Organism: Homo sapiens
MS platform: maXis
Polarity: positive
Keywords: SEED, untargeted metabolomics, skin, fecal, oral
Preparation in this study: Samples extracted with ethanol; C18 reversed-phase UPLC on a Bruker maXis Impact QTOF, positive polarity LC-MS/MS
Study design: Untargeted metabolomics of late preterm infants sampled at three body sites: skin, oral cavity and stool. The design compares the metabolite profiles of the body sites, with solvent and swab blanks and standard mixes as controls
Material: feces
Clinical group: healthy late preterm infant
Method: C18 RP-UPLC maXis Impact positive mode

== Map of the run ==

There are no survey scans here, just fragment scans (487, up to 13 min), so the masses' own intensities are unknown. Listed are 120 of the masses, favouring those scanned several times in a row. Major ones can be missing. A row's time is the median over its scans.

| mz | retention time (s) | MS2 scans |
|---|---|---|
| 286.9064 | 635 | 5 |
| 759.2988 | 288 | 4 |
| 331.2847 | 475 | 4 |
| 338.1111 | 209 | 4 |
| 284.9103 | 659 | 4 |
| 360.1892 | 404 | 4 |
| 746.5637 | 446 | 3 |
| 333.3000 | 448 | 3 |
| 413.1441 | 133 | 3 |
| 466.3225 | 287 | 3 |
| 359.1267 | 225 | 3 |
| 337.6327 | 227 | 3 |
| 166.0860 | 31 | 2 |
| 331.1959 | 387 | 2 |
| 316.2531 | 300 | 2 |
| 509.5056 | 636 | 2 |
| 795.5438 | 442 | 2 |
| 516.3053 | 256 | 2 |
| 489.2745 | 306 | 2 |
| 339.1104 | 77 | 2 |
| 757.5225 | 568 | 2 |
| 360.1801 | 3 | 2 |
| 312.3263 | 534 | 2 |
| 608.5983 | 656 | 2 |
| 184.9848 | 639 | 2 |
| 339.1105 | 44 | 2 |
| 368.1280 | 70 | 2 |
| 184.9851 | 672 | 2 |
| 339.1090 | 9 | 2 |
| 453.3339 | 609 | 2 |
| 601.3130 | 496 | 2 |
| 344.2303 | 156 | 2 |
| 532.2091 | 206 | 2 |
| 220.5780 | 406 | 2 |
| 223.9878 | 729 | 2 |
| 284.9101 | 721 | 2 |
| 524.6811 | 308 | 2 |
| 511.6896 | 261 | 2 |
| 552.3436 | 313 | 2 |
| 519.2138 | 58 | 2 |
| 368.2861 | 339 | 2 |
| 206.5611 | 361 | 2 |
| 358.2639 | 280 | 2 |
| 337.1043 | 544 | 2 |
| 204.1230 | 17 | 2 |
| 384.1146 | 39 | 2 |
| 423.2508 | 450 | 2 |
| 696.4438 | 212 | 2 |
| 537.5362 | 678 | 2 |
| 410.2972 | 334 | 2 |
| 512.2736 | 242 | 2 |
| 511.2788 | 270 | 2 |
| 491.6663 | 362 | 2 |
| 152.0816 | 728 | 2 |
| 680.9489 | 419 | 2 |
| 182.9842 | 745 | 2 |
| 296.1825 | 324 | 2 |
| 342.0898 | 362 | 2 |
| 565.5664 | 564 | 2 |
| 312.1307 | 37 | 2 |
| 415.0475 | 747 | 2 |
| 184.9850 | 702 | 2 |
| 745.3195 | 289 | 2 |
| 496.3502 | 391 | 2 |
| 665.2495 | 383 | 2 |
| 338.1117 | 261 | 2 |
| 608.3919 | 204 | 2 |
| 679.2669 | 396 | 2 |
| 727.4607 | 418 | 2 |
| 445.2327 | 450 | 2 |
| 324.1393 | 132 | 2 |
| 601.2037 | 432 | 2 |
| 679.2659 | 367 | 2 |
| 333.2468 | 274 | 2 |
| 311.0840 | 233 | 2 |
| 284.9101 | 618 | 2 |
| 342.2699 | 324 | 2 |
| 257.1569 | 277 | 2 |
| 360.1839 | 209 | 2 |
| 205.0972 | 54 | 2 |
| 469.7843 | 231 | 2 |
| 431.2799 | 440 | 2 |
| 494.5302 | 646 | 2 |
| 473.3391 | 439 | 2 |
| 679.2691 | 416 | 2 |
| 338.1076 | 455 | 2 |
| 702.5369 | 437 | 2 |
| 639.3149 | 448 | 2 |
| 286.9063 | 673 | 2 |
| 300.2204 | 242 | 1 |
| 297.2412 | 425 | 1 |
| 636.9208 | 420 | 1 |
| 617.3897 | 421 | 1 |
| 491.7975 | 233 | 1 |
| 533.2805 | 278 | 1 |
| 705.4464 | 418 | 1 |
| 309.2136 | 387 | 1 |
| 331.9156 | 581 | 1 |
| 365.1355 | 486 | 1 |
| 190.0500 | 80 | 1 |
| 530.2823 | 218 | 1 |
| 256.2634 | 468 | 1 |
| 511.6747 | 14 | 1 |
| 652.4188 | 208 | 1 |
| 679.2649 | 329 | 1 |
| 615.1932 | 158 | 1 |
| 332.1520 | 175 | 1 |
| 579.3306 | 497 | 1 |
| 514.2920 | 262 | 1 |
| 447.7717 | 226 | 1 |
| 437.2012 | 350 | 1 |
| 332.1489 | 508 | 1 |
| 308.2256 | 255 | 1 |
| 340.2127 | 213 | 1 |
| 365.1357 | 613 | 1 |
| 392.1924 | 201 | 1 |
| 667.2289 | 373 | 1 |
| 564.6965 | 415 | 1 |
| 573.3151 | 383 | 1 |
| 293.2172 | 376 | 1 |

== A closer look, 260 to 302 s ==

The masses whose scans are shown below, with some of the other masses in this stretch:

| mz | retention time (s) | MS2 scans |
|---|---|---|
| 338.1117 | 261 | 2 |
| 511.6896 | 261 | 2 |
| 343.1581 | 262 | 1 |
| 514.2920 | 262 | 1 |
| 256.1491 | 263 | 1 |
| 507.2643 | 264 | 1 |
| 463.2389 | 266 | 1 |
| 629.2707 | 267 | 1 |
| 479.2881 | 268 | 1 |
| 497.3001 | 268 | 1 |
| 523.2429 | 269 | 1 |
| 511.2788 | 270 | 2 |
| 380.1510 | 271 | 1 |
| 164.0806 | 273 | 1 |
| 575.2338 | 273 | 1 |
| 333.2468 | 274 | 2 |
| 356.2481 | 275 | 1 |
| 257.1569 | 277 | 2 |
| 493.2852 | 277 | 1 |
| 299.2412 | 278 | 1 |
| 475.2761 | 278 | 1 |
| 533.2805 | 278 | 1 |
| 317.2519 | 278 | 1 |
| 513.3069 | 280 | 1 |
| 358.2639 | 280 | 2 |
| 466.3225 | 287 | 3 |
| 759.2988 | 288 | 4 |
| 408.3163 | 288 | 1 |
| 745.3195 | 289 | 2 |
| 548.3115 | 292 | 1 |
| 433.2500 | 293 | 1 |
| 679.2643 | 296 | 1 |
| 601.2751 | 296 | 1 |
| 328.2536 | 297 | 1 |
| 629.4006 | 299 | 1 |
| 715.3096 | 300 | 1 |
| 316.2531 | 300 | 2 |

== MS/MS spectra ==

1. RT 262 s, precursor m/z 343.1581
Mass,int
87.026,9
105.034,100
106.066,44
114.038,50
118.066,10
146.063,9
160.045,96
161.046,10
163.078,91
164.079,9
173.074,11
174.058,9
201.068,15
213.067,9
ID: Composition C20H23O5+; not identified further. A better scan would help confirm this. Much of the strong signal is not assigned to this ion.

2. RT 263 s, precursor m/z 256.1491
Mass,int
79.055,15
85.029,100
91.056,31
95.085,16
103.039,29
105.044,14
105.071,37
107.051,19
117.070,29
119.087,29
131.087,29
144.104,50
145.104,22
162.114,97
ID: No annotation.

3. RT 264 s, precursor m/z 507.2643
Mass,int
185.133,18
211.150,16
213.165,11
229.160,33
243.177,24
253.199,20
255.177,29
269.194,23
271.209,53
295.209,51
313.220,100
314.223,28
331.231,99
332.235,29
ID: Precursor loses C6H8O6 to 331.231. C27H39O9+; most likely C27H38O9 as [M+H]+. No structure assigned. A better scan would help confirm this.
Structure candidates for C27H38O9 [M+H]+, most likely first: 11-Hydroxyprogesterone 11-glucuronide, CC(=O)C1CCC2C3CCC4=CC(=O)CCC4(C)C3C(OC3OC(C(=O)O)C(O)C(O)C3O)CC12C: 38% | other: 62%

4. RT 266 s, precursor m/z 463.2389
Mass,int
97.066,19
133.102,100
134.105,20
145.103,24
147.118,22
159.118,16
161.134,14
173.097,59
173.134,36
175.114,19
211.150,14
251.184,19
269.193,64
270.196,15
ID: C25H35O8+; most likely C25H34O8 as [M+H]+. No structure assigned.
Structure candidates for C25H34O8 [M+H]+, most likely first: 6-dehydrotestosterone 17-glucosiduronic acid, CC12CCC(=O)C=C1C=CC1C2CCC2(C)C(OC3OC(C(=O)O)C(O)C(O)C3O)CCC12: 32% | CC(=O)OC1CCC2C3CCC4=CC(=O)CCC4(C)C3C(OC(=O)CCOC(=O)O)CC12C: 7% | CC12CCC3C(CC=C4C=C(OC5OC(C(=O)O)C(O)C(O)C5O)CCC43C)C1CCC2=O: 4% | other: 57%

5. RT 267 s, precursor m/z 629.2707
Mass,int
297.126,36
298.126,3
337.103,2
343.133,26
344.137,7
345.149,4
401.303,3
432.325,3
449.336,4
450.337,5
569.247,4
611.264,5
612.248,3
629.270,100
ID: Precursor loses H2O to 611.264, C2H4O2 to 569.247. Ranked ion formulas (unconfirmed): C33H45N2O6S2+ 0.11.

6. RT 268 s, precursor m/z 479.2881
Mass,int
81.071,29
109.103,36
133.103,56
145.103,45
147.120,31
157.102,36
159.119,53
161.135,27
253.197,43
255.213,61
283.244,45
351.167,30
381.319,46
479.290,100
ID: Fragments with one fitting formula: 109.103 C8H13+, 81.071 C6H9+.

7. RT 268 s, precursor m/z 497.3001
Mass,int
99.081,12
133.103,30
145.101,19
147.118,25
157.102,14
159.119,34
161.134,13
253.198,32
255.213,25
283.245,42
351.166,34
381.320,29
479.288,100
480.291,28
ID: Precursor loses H2O to 479.288. Ion formula probably C27H45O6S+. A better scan would help confirm this.

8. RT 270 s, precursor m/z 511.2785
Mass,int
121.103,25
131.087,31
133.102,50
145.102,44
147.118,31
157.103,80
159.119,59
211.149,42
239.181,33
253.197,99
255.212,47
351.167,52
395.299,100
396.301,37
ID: C27H43O7S+; most likely C27H42O7S as [M+H]+. No structure assigned.

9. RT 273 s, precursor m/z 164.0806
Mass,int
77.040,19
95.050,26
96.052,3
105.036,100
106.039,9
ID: Ion formula probably C10H11O2+. The selected precursor is its M+1 isotope peak.

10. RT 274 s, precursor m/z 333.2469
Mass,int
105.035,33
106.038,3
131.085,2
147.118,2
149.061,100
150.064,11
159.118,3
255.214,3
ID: Composition C21H33O3+; not identified further. A better scan would help confirm this.
Structure candidates for C21H32O3 [M+H]+, most likely first: Alfaxalone, CC(=O)C1CCC2C3CCC4CC(O)CCC4(C)C3C(=O)CC12C: 11% | other: 89%

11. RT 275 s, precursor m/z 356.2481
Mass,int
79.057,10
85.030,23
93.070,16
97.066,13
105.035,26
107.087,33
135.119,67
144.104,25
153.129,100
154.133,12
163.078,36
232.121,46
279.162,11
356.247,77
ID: C19H34NO5+; most likely C19H33NO5 as [M+H]+. No structure assigned.

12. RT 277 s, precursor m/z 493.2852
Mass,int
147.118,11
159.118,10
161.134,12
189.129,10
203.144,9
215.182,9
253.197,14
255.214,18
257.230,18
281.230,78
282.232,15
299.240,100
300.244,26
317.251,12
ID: Precursor loses C6H8O6 to 317.251. Ion formula probably C27H41O8+. Class: Steroids and steroid derivatives.
Structure candidates, most likely first: CC(=O)C1CCC2C3CC=C4CC(OC5OC(C(=O)O)C(O)C(O)C5O)CCC4(C)C3CCC12C as [M+H]+ (in silico): 9% | 17alpha-hydroxypregnanolone glucuronide, CC(=O)C1(O)CCC2C3CCC4CC(OC5OC(C(=O)O)C(O)C(O)C5O)CCC4(C)C3CCC21C as [M+H-H2O]+: 3% | other: 88%

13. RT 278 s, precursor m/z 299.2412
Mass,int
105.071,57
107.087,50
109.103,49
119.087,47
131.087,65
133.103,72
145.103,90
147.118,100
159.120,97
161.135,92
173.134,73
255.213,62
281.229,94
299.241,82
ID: Precursor loses H2O to 281.229. Fragments with one fitting formula: 109.103 C8H13+, 107.087 C8H11+. Ranked ion formulas (unconfirmed): C18H35OS+ 0.24.

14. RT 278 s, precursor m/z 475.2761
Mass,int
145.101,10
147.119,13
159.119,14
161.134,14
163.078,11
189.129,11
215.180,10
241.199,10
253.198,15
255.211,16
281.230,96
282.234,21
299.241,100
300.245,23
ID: Precursor loses C6H8O6 to 299.241. Ranked ion formulas (unconfirmed): C24H43O7S+ 0.11.

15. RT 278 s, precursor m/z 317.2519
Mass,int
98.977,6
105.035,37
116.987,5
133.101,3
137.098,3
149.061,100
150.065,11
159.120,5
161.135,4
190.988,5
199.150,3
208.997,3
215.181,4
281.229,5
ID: Composition C21H33O2+; not identified further.

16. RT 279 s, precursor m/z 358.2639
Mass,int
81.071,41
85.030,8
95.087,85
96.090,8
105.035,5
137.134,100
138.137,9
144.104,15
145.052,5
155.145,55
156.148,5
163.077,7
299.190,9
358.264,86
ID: Fragments with one fitting formula: 155.145 C10H19O+, 144.104 C7H14NO2+, 137.134 C10H17+, 95.087 C7H11+, 81.071 C6H9+.

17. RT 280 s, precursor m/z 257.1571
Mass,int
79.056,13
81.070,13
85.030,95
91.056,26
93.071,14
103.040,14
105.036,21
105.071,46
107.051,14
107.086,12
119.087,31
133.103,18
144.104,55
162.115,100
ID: Ion formula probably C17H21O2+. A better scan would help confirm this.

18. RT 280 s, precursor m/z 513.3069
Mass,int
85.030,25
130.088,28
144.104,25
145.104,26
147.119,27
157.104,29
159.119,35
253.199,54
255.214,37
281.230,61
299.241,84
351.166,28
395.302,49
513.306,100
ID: Fragments with one fitting formula: 144.104 C7H14NO2+, 85.030 C4H5O2+.

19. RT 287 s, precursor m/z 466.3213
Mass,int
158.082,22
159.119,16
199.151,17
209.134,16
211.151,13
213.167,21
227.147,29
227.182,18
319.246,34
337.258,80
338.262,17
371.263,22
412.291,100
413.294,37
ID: Precursor loses 3 H2O to 412.291. [M+H]+ of C26H43NO6, probably glycocholic acid, CC(CCC(=O)NCC(=O)O)C1CCC2C3C(O)CC4CC(O)CCC4(C)C3CC(O)C12C.
Structure candidates for C26H43NO6 [M+H]+, most likely first: glycocholic acid, CC(CCC(=O)NCC(=O)O)C1CCC2C3C(O)CC4CC(O)CCC4(C)C3CC(O)C12C: 88% | other: 12%

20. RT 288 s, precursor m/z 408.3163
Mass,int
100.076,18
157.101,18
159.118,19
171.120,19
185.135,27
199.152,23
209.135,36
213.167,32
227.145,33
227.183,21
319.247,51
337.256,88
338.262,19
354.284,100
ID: Precursor loses 3 H2O to 354.284.

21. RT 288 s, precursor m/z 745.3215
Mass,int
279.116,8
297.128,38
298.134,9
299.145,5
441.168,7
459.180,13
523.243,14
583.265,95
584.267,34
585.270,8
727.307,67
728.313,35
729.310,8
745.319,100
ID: Precursor loses H2O to 727.307, C6H10O5 to 583.265. Ranked ion formulas (unconfirmed): C42H49O12+ 0.71; C43H45N4O8+ 0.13; C37H49N2O14+ 0.09. If right, neutral C42H48O12, [M+H]+.

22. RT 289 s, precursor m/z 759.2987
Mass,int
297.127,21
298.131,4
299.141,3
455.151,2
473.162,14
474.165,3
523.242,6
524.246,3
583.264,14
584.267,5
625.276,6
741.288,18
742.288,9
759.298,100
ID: Precursor loses H2O to 741.288, C6H8O6 to 583.264. Ranked ion formulas (unconfirmed): C37H47N2O15+ 0.34; C40H48NaO13+ 0.09.

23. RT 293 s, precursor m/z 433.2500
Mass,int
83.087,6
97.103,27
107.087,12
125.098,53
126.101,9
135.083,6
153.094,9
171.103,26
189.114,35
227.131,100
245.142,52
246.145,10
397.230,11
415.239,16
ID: Precursor loses H2O to 415.239, 2 H2O to 397.230. Fragments with one fitting formula: 107.087 C8H11+, 97.103 C7H13+, 83.087 C6H11+. Ranked ion formulas (unconfirmed): C19H37N4O5S+ 0.10.

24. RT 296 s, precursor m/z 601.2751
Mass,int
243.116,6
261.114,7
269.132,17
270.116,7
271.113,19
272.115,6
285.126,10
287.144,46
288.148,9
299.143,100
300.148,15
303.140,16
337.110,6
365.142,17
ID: C33H37N4O7+; most likely C33H36N4O7 as [M+H]+. No structure assigned. Class: Tetrapyrroles and derivatives.
Structure candidates for C33H36N4O7 [M+H]+, most likely first: C=CC1=C(C)C(=Cc2[nH]c(Cc3[nH]c(C=C4NC(=O)C(C)=C4C=C)c(C)c3CCC(=O)O)c(CCC(=O)O)c2C)[NH+]([O-])C1=O: 10% | C=CC1=C(C)C(=Cc2[nH]c(Cc3[nH]c(C=C4NC(=O)C(C)=C4C4CO4)c(C)c3CCC(=O)O)c(CCC(=O)O)c2C)NC1=O (in silico): 7% | C=CC1=C(C)C(=O)NC1=Cc1[nH]c(Cc2[nH]c(C=C3NC(=O)C(C4CO4)=C3C)c(C)c2CCC(=O)O)c(CCC(=O)O)c1C (in silico): 3% | other: 80%

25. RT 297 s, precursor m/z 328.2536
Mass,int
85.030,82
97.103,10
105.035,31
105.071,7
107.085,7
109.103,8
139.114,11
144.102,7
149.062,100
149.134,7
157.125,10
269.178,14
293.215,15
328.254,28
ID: Precursor loses H2O + NH3 to 293.215, C3H9N to 269.178. Fragments with one fitting formula: 149.134 C11H17+, 109.103 C8H13+, 85.030 C4H5O2+.

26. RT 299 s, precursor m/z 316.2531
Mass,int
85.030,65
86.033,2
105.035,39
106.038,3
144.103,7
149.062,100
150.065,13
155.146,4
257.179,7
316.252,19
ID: Composition C17H34NO4+; not identified further.

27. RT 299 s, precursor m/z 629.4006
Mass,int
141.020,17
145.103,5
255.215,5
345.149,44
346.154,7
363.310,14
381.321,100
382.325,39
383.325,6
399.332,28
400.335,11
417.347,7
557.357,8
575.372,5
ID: Ion formula probably C32H57N2O10+. Another ion of the same compound would help confirm this.

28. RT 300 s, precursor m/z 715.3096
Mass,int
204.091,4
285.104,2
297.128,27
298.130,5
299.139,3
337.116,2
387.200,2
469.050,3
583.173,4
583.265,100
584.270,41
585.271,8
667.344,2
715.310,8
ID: Precursor loses C5H8O4 to 583.265.

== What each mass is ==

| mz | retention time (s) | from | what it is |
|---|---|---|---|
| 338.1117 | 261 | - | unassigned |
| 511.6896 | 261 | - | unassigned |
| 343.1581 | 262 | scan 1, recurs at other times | probably C20H23O5+ (the spectrum may be mixed) (perhaps background, or a peak's tail) |
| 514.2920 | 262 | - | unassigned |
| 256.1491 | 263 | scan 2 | unassigned |
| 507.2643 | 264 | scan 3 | probably C27H38O9 [M+H]+ |
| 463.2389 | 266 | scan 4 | probably C25H34O8 [M+H]+ |
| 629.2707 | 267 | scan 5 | unassigned |
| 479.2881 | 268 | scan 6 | unassigned |
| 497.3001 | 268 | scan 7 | tentatively C27H45O6S+ |
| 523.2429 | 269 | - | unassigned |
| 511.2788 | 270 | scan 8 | probably C27H42O7S [M+H]+ |
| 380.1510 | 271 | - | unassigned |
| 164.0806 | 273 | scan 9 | perhaps an isotope peak of C10H11O2+ |
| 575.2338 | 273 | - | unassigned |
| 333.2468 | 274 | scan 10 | probably C21H33O3+ |
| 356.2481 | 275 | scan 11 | probably C19H33NO5 [M+H]+ |
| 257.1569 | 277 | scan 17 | tentatively C17H21O2+ |
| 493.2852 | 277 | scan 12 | tentatively C27H41O8+ |
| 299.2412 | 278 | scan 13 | unassigned |
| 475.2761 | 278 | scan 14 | unassigned |
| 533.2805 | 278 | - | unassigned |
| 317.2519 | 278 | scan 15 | C21H33O2+ |
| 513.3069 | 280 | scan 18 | unassigned |
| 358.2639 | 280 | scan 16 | unassigned |
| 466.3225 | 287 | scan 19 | likely glycocholic acid, C26H43NO6 [M+H]+ |
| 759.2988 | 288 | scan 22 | unassigned |
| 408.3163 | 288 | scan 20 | unassigned |
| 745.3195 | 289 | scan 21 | unassigned |
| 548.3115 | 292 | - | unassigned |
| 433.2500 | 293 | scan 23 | unassigned |
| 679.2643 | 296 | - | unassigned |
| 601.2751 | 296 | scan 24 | probably C33H36N4O7 [M+H]+ |
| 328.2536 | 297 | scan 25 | unassigned |
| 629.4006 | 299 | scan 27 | tentatively C32H57N2O10+ |
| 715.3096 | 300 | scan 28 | unassigned |
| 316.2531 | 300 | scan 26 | C17H34NO4+ |